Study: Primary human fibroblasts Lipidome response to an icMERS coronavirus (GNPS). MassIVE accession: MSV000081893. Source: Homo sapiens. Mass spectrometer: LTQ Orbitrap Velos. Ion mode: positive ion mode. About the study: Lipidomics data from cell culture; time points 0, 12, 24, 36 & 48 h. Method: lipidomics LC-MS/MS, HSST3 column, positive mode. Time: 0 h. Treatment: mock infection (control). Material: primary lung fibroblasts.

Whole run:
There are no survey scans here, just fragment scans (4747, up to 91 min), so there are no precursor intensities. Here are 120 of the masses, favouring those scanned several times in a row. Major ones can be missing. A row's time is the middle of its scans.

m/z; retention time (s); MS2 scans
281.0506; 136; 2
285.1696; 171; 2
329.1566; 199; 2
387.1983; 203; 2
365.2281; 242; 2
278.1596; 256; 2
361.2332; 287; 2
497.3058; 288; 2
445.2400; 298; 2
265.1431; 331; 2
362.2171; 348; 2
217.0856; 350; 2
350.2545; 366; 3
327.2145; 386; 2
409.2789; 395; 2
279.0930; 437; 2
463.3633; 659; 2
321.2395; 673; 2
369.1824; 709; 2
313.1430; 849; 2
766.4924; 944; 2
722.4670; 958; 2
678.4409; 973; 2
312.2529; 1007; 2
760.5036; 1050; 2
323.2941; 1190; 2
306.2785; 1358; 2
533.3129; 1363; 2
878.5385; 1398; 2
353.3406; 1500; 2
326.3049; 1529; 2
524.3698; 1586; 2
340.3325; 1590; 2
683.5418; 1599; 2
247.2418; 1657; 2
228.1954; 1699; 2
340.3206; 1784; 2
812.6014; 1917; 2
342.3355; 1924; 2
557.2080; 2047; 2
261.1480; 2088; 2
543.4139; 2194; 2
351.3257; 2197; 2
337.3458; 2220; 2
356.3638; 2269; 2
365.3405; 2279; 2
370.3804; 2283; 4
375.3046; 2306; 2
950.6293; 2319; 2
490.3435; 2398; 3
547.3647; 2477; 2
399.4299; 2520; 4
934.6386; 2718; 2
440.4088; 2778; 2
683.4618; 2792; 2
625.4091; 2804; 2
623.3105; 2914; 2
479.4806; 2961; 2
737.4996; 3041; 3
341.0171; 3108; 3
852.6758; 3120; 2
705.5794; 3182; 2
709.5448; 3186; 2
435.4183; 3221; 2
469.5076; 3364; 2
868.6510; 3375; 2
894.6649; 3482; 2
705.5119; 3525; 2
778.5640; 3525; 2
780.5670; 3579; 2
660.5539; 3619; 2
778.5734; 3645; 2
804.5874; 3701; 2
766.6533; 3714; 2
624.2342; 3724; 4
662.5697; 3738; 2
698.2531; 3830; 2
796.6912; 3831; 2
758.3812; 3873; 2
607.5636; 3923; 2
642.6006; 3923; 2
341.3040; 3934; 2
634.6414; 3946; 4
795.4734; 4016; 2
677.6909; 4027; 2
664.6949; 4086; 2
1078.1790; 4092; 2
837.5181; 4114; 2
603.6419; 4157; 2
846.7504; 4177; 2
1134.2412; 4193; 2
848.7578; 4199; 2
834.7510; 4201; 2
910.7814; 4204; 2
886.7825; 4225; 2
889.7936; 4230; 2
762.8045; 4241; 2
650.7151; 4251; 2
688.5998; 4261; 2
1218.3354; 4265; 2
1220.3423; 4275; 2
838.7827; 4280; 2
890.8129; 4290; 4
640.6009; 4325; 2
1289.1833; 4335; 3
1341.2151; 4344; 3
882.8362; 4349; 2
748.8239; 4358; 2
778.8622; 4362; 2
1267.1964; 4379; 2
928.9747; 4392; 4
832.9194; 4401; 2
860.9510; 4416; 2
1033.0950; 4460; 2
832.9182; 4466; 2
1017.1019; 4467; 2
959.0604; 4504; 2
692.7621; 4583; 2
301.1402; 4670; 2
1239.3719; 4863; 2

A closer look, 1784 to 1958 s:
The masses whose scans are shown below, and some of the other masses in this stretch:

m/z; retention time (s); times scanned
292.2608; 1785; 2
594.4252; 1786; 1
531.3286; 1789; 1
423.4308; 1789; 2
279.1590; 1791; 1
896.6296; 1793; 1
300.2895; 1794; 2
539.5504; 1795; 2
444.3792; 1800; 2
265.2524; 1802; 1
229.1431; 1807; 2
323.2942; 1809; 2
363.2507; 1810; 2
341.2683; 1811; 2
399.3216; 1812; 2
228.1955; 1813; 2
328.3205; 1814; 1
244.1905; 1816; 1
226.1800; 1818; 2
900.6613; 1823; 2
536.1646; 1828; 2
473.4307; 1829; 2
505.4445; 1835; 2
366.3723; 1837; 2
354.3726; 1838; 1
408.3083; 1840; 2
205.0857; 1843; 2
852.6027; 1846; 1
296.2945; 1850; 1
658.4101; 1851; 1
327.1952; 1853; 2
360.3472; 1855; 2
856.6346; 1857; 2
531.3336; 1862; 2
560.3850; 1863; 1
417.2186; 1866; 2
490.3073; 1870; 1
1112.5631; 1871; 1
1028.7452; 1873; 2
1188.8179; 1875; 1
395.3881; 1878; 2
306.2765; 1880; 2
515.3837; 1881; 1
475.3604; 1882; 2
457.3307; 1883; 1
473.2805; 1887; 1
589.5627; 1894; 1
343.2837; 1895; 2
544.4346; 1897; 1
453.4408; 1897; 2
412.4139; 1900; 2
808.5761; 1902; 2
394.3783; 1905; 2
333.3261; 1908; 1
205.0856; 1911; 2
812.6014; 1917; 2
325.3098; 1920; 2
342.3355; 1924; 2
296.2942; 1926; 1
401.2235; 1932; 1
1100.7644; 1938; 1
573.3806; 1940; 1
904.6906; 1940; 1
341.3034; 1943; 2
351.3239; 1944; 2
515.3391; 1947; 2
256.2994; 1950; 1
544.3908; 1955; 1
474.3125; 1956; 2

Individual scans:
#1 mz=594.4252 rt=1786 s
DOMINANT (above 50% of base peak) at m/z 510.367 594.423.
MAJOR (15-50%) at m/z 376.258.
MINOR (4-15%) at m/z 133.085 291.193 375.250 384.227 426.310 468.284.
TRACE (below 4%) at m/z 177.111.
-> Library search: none. Ranked ion formulas (unconfirmed): C34H61NO5P+ 0.39.

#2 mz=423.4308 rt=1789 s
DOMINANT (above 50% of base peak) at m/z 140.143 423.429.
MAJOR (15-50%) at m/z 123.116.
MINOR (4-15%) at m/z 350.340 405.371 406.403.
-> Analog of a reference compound (CCCCCCCCCCCCCCCCCC(=O)NCCCCCN); mass difference +54.0470, +C4H6. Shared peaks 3, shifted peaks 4. Likely C27H54N2O, observed as [M+H]+. The scaffold is a hypothesis.
Peak formulas, by exact mass:
- 123.116 = C9H15+
- 140.143 = C9H18N+
- 406.403 = C27H52NO+ (loss of NH3)
- 423.429 = precursor

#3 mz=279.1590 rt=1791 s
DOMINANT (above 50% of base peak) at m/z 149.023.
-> Dibutyl phthalate, C16H22O4, [M+H]+, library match (level 2). SMILES CCCCOC(=O)c1ccccc1C(=O)OCCCC Regioisomers cannot be ruled out by MS2.
Peak formulas, by exact mass:
- 149.023 = C8H5O3+

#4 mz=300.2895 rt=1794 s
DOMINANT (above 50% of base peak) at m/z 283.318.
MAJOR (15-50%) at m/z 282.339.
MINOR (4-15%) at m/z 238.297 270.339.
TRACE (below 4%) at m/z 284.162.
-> Ion formula C18H38NO2+; adduct and structure open. Much of the strong signal is not assigned to this ion.

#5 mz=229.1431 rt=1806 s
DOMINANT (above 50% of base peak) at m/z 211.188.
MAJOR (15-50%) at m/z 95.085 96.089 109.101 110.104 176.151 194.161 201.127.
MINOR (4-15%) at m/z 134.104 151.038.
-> Ion formula probably C12H21O4+. The call may need more than this one scan.

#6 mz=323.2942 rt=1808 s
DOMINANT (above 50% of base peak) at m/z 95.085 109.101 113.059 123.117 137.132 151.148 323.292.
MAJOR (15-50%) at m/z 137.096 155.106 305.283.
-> C21H39O2+; most likely C21H38O2 as [M+H]+. No structure assigned.
Peak formulas, by exact mass:
- 95.085 = C7H11+
- 109.101 = C8H13+
- 113.059 = C6H9O2+
- 123.117 = C9H15+
- 137.096 = C9H13O+
- 137.132 = C10H17+
- 151.148 = C11H19+
- 155.106 = C9H15O2+
- 305.283 = C21H37O+ (loss of H2O)
- 323.292 = precursor

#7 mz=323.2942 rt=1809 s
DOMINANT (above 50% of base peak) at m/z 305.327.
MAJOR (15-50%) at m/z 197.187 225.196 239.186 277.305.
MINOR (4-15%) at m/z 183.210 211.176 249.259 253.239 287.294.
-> Ion formula C21H39O2+; adduct and structure open. A better scan would help confirm this. Much of the strong signal is not assigned to this ion.

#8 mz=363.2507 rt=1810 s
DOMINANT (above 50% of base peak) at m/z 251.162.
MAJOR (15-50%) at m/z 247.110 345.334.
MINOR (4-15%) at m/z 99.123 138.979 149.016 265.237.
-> Likely Bis(2-ethylhexyl), CCCCC(CC)COC(=O)C=CC(=O)OCC(CC)CCCC (C20H36O4, [M+Na]+). A better scan would help confirm this.
Structure candidates for C20H36O4 [M+Na]+, most likely first:
- 0.71 Bis(2-ethylhexyl), CCCCC(CC)COC(=O)C=CC(=O)OCC(CC)CCCC
- 0.06 2-Butenedioic acid (2Z)-, dioctyl ester, CCCCCCCCOC(=O)C=CC(=O)OCCCCCCCC
- 0.03 bis(6-methylheptyl) (Z)-but-2-enedioate, CC(C)CCCCCOC(=O)C=CC(=O)OCCCCCC(C)C
- 0.20 none of these

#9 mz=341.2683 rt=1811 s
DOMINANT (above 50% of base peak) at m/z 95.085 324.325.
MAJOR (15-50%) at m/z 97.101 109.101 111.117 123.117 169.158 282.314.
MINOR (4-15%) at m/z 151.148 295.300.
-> Ion formula probably C20H37O4+.
Peak formulas, by exact mass:
- 95.085 = C7H11+
- 97.101 = C7H13+
- 109.101 = C8H13+
- 111.117 = C8H15+
- 123.117 = C9H15+
- 151.148 = C11H19+
- 169.158 = C11H21O+

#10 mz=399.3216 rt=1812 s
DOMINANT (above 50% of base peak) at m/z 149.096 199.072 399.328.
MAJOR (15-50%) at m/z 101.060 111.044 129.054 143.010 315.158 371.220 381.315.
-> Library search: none. No formula scored well.

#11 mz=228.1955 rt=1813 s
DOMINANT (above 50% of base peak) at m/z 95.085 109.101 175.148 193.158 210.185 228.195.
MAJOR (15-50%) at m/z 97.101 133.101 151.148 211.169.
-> Ion formula C13H26NO2+; adduct and structure open. Likely class: Fatty Acyls.
Peak formulas, by exact mass:
- 95.085 = C7H11+
- 97.101 = C7H13+
- 109.101 = C8H13+
- 133.101 = C10H13+
- 151.148 = C11H19+ (loss of C2H7NO2)
- 175.148 = C13H19+ (loss of 2 H2O + NH3)
- 193.158 = C13H21O+ (loss of H2O + NH3)
- 210.185 = C13H24NO+ (loss of H2O)
- 211.169 = C13H23O2+ (loss of NH3)
- 228.195 = precursor

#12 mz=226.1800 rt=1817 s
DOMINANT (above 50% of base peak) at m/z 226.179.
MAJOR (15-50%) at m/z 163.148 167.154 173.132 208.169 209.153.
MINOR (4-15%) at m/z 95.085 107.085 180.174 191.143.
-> Ion formula C13H24NO2+; adduct and structure open.
Peak formulas, by exact mass:
- 95.085 = C7H11+
- 107.085 = C8H11+
- 163.148 = C12H19+ (loss of CH5NO2)
- 173.132 = C13H17+ (loss of 2 H2O + NH3)
- 180.174 = C12H22N+ (loss of CH2O2)
- 191.143 = C13H19O+ (loss of H2O + NH3)
- 208.169 = C13H22NO+ (loss of H2O)
- 209.153 = C13H21O2+ (loss of NH3)
- 226.179 = precursor

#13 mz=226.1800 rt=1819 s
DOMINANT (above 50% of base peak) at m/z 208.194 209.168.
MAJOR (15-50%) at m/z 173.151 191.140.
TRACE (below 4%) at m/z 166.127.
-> Ion formula C13H24NO2+; adduct and structure open. A better scan would help confirm this. Much of the strong signal is not assigned to this ion.

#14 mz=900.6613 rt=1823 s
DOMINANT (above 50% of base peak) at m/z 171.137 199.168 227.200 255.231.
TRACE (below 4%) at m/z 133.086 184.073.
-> C46H94NO15+; most likely C46H90O15 as [M+NH4]+. No structure assigned.
Structure candidates for C46H90O15 [M+NH4]+, most likely first:
- 0.48 CCCCCCCCCCCC(=O)OCCOCCOCCOCCOCCOCCOCCOCCOCCOCCOCCOCCOC(=O)CCCCCCCCC
- 0.08 CCCCCCCCCCCCCC(=O)OCCOCCOCCOCCOCCOCCOCCOCCOCCOCCOCCOCCOC(=O)CCCCCCC (in silico)
- 0.44 none of these
Peak formulas, by exact mass:
- 171.137 = C10H19O2+
- 199.168 = C12H23O2+
- 227.200 = C14H27O2+
- 255.231 = C16H31O2+

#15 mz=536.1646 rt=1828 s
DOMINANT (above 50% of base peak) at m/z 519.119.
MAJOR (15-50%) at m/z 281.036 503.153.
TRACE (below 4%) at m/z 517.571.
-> Reads as siloxane background ion. A better scan would help confirm this.

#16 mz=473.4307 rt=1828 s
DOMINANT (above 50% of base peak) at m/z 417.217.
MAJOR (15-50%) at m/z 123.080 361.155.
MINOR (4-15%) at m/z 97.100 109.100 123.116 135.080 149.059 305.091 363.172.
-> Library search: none. No formula scored well. Small ions: 123.116 C9H15+, 109.100 C8H13+, 97.100 C7H13+.

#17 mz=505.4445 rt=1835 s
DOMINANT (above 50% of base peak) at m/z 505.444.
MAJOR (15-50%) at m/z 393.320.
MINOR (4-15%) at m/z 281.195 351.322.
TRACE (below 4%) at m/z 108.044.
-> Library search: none. Ranked ion formulas (unconfirmed): C29H61O6+ 0.42.

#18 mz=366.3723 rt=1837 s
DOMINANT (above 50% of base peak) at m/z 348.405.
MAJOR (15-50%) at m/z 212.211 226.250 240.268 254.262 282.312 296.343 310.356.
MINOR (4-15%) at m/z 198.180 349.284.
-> Ion formula probably C24H48NO+. A better scan would help confirm this. Much of the strong signal is not assigned to this ion.

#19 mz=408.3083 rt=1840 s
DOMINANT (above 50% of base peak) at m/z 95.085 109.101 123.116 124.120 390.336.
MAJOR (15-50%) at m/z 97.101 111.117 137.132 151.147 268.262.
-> Ion formula probably C24H42NO4+.
Peak formulas, by exact mass:
- 95.085 = C7H11+
- 97.101 = C7H13+
- 109.101 = C8H13+
- 111.117 = C8H15+
- 123.116 = C9H15+
- 137.132 = C10H17+
- 151.147 = C11H19+
- 268.262 = C17H34NO+

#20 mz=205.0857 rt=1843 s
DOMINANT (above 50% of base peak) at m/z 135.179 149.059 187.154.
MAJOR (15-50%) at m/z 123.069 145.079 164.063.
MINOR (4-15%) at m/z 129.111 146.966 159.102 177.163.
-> Ion formula C12H13O3+; adduct and structure open. A better scan would help confirm this. Much of the strong signal is not assigned to this ion.

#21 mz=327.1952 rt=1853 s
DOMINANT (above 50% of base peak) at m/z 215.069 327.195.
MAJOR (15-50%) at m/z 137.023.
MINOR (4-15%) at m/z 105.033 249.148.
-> [M+H]+ of C21H26O3: Octabenzone, CCCCCCCCOc1ccc(C(=O)c2ccccc2)c(O)c1, or an isomer much like it.
Structure candidates for C21H26O3 [M+H]+, most likely first:
- 0.47 Octabenzone, CCCCCCCCOc1ccc(C(=O)c2ccccc2)c(O)c1
- 0.53 none of these
Peak formulas, by exact mass:
- 105.033 = C7H5O+
- 137.023 = C7H5O3+
- 215.069 = C13H11O3+
- 249.148 = C15H21O3+ (loss of C6H6)
- 327.195 = precursor

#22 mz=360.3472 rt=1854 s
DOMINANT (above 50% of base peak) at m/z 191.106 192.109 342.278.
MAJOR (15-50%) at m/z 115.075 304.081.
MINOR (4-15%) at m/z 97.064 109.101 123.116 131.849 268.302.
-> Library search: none. No formula scored well. Small ions: 123.116 C9H15+, 109.101 C8H13+.

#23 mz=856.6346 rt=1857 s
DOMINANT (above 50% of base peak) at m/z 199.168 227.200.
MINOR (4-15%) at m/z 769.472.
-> Likely CCCCCCCCCCCC(=O)OCCOCCOCCOCCOCCOCCOCCOCCOCCOCCOCCOC(=O)CCCCCCCCC or a close isomer (C44H86O14, [M+NH4]+). A better scan would help confirm this.
Peak formulas, by exact mass:
- 199.168 = C12H23O2+
- 227.200 = C14H27O2+

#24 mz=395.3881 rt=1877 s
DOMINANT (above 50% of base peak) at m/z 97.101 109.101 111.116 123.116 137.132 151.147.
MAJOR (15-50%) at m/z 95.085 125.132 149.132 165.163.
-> C26H51O2+; most likely C26H50O2 as [M+H]+. No structure assigned.
Peak formulas, by exact mass:
- 95.085 = C7H11+
- 97.101 = C7H13+
- 109.101 = C8H13+
- 111.116 = C8H15+
- 123.116 = C9H15+
- 125.132 = C9H17+
- 137.132 = C10H17+
- 149.132 = C11H17+
- 151.147 = C11H19+
- 165.163 = C12H21+

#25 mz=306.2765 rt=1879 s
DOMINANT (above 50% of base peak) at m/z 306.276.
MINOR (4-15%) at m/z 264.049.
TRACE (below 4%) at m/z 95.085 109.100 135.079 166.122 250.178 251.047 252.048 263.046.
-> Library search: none. No formula scored well. Small ions: 109.100 C8H13+, 95.085 C7H11+.

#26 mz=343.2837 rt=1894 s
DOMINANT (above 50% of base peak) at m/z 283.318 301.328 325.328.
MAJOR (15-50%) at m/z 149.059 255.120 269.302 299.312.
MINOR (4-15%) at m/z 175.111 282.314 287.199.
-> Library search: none. No formula scored well.

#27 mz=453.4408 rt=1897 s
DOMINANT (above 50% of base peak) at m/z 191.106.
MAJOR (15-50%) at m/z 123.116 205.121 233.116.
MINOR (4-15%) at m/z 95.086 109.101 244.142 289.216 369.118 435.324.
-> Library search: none. No formula scored well. Small ions: 123.116 C9H15+, 109.101 C8H13+, 95.086 C7H11+.

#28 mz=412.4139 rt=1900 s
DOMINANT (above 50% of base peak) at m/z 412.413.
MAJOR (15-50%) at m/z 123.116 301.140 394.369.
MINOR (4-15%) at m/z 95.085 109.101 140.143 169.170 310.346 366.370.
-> Ion formula probably C26H54NO2+. A better scan would help confirm this.
Peak formulas, by exact mass:
- 95.085 = C7H11+
- 109.101 = C8H13+
- 123.116 = C9H15+
- 140.143 = C9H18N+
- 310.346 = C21H44N+
- 366.370 = C24H48NO+ (loss of C2H6O)
- 412.413 = precursor

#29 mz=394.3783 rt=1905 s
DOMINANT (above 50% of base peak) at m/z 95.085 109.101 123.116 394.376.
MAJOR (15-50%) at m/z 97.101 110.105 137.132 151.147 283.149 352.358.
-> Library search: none. Ranked ion formulas (unconfirmed): C24H48N3O+ 0.23. Small ions: 151.147 C11H19+, 137.132 C10H17+, 123.116 C9H15+, 109.101 C8H13+, 97.101 C7H13+, 95.085 C7H11+.

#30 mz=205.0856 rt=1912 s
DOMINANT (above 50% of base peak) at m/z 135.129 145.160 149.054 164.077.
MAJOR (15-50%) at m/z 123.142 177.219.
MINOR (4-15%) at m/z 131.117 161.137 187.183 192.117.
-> Ion formula C12H13O3+; adduct and structure open. A better scan would help confirm this. Much of the strong signal is not assigned to this ion.

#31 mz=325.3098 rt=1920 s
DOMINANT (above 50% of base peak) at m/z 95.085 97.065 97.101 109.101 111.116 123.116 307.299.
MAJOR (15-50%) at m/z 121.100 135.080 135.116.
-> C21H41O2+; most likely C21H40O2 as [M+H]+. No structure assigned.
Peak formulas, by exact mass:
- 95.085 = C7H11+
- 97.065 = C6H9O+
- 97.101 = C7H13+
- 109.101 = C8H13+
- 111.116 = C8H15+
- 121.100 = C9H13+
- 123.116 = C9H15+
- 135.116 = C10H15+
- 307.299 = C21H39O+ (loss of H2O)

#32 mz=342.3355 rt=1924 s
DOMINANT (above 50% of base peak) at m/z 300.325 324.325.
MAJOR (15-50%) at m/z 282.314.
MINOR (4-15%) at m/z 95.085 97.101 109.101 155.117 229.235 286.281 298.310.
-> C21H44NO2+; most likely C21H43NO2 as [M+H]+. No structure assigned.
Peak formulas, by exact mass:
- 95.085 = C7H11+
- 97.101 = C7H13+
- 109.101 = C8H13+
- 282.314 = C19H40N+ (loss of C2H4O2)
- 298.310 = C19H40NO+ (loss of C2H4O)
- 300.325 = C19H42NO+ (loss of C2H2O)
- 324.325 = C21H42NO+ (loss of H2O)

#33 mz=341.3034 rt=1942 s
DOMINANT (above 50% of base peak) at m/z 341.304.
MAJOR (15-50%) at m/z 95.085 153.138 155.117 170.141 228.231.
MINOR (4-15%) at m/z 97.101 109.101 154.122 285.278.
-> Ion formula probably C21H41O3+.

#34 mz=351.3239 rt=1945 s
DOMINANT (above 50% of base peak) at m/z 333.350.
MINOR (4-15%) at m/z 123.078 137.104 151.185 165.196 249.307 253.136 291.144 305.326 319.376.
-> Ion formula C23H43O2+; adduct and structure open. A better scan would help confirm this. Much of the strong signal is not assigned to this ion.

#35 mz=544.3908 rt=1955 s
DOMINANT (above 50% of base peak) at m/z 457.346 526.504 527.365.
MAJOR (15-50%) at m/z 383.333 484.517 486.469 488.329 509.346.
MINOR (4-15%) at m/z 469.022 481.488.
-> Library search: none. No formula scored well. Losses from the precursor: NH3 to 527.365, C4H8 to 488.329.

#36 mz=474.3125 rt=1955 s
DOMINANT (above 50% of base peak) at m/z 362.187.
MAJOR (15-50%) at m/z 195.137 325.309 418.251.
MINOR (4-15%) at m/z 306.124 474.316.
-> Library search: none. Ranked ion formulas (unconfirmed): C28H45NO3P+ 0.10. Losses from the precursor: C4H8 to 418.251.

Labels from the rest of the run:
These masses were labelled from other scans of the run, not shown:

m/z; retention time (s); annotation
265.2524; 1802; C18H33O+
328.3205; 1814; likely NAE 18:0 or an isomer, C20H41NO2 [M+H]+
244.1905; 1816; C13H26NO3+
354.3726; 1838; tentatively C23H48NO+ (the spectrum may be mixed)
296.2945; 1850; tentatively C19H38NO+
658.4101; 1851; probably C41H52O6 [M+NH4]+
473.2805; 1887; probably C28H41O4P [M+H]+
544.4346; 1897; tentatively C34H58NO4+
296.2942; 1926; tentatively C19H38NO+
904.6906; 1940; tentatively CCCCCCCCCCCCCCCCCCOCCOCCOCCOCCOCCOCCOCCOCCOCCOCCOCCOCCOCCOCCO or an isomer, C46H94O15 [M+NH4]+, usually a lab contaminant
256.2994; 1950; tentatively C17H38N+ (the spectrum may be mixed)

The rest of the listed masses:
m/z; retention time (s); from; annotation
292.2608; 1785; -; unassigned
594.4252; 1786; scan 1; unassigned
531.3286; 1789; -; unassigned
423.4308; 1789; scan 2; probably C27H54N2O [M+H]+
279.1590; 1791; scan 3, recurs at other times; putatively Dibutyl phthalate or an isomer, C16H22O4 [M+H]+, usually a lab contaminant (perhaps background, or a peak's tail)
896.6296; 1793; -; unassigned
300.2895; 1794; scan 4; probably C18H38NO2+ (the spectrum may be mixed)
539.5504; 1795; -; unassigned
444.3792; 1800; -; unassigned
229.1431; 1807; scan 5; tentatively C12H21O4+
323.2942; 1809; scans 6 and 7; probably C21H38O2 [M+H]+
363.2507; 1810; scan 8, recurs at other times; likely Bis(2-ethylhexyl), C20H36O4 [M+Na]+, usually a lab contaminant (perhaps background, or a peak's tail)
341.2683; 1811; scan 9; tentatively C20H37O4+
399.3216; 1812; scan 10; unassigned
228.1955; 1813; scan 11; C13H26NO2+
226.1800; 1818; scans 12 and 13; C13H24NO2+
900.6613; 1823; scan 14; probably C46H90O15 [M+NH4]+
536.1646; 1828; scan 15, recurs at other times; probably a siloxane background ion (perhaps background, or a peak's tail)
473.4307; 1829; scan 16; unassigned
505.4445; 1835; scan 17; unassigned
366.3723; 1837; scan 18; tentatively C24H48NO+ (the spectrum may be mixed)
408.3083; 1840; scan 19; tentatively C24H42NO4+
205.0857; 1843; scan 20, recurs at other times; probably C12H13O3+ (the spectrum may be mixed) (perhaps background, or a peak's tail)
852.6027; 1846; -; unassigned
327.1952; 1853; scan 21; Octabenzone or an isomer, C21H26O3 [M+H]+, usually a lab contaminant
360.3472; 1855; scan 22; unassigned
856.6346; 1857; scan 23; likely CCCCCCCCCCCC(=O)OCCOCCOCCOCCOCCOCCOCCOCCOCCOCCOCCOC(=O)CCCCCCCCC or an isomer, C44H86O14 [M+NH4]+, usually a lab contaminant
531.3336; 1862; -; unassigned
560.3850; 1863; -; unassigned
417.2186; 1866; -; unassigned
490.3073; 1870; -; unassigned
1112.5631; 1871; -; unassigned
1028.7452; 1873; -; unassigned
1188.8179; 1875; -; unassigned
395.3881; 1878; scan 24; probably C26H50O2 [M+H]+
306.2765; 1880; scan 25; unassigned
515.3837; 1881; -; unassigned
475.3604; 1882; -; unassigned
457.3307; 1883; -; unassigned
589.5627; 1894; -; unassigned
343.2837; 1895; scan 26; unassigned
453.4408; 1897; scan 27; unassigned
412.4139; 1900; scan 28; tentatively C26H54NO2+
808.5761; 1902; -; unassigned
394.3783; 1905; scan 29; unassigned
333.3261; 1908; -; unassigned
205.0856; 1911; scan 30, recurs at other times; probably C12H13O3+ (the spectrum may be mixed) (perhaps background, or a peak's tail)
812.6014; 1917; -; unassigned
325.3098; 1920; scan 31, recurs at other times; probably C21H40O2 [M+H]+ (perhaps background, or a peak's tail)
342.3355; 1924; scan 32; probably C21H43NO2 [M+H]+
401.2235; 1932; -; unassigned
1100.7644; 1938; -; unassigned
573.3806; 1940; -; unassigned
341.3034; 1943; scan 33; tentatively C21H41O3+
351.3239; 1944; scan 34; probably C23H43O2+ (the spectrum may be mixed)
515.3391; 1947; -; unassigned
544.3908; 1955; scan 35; unassigned
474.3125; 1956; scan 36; unassigned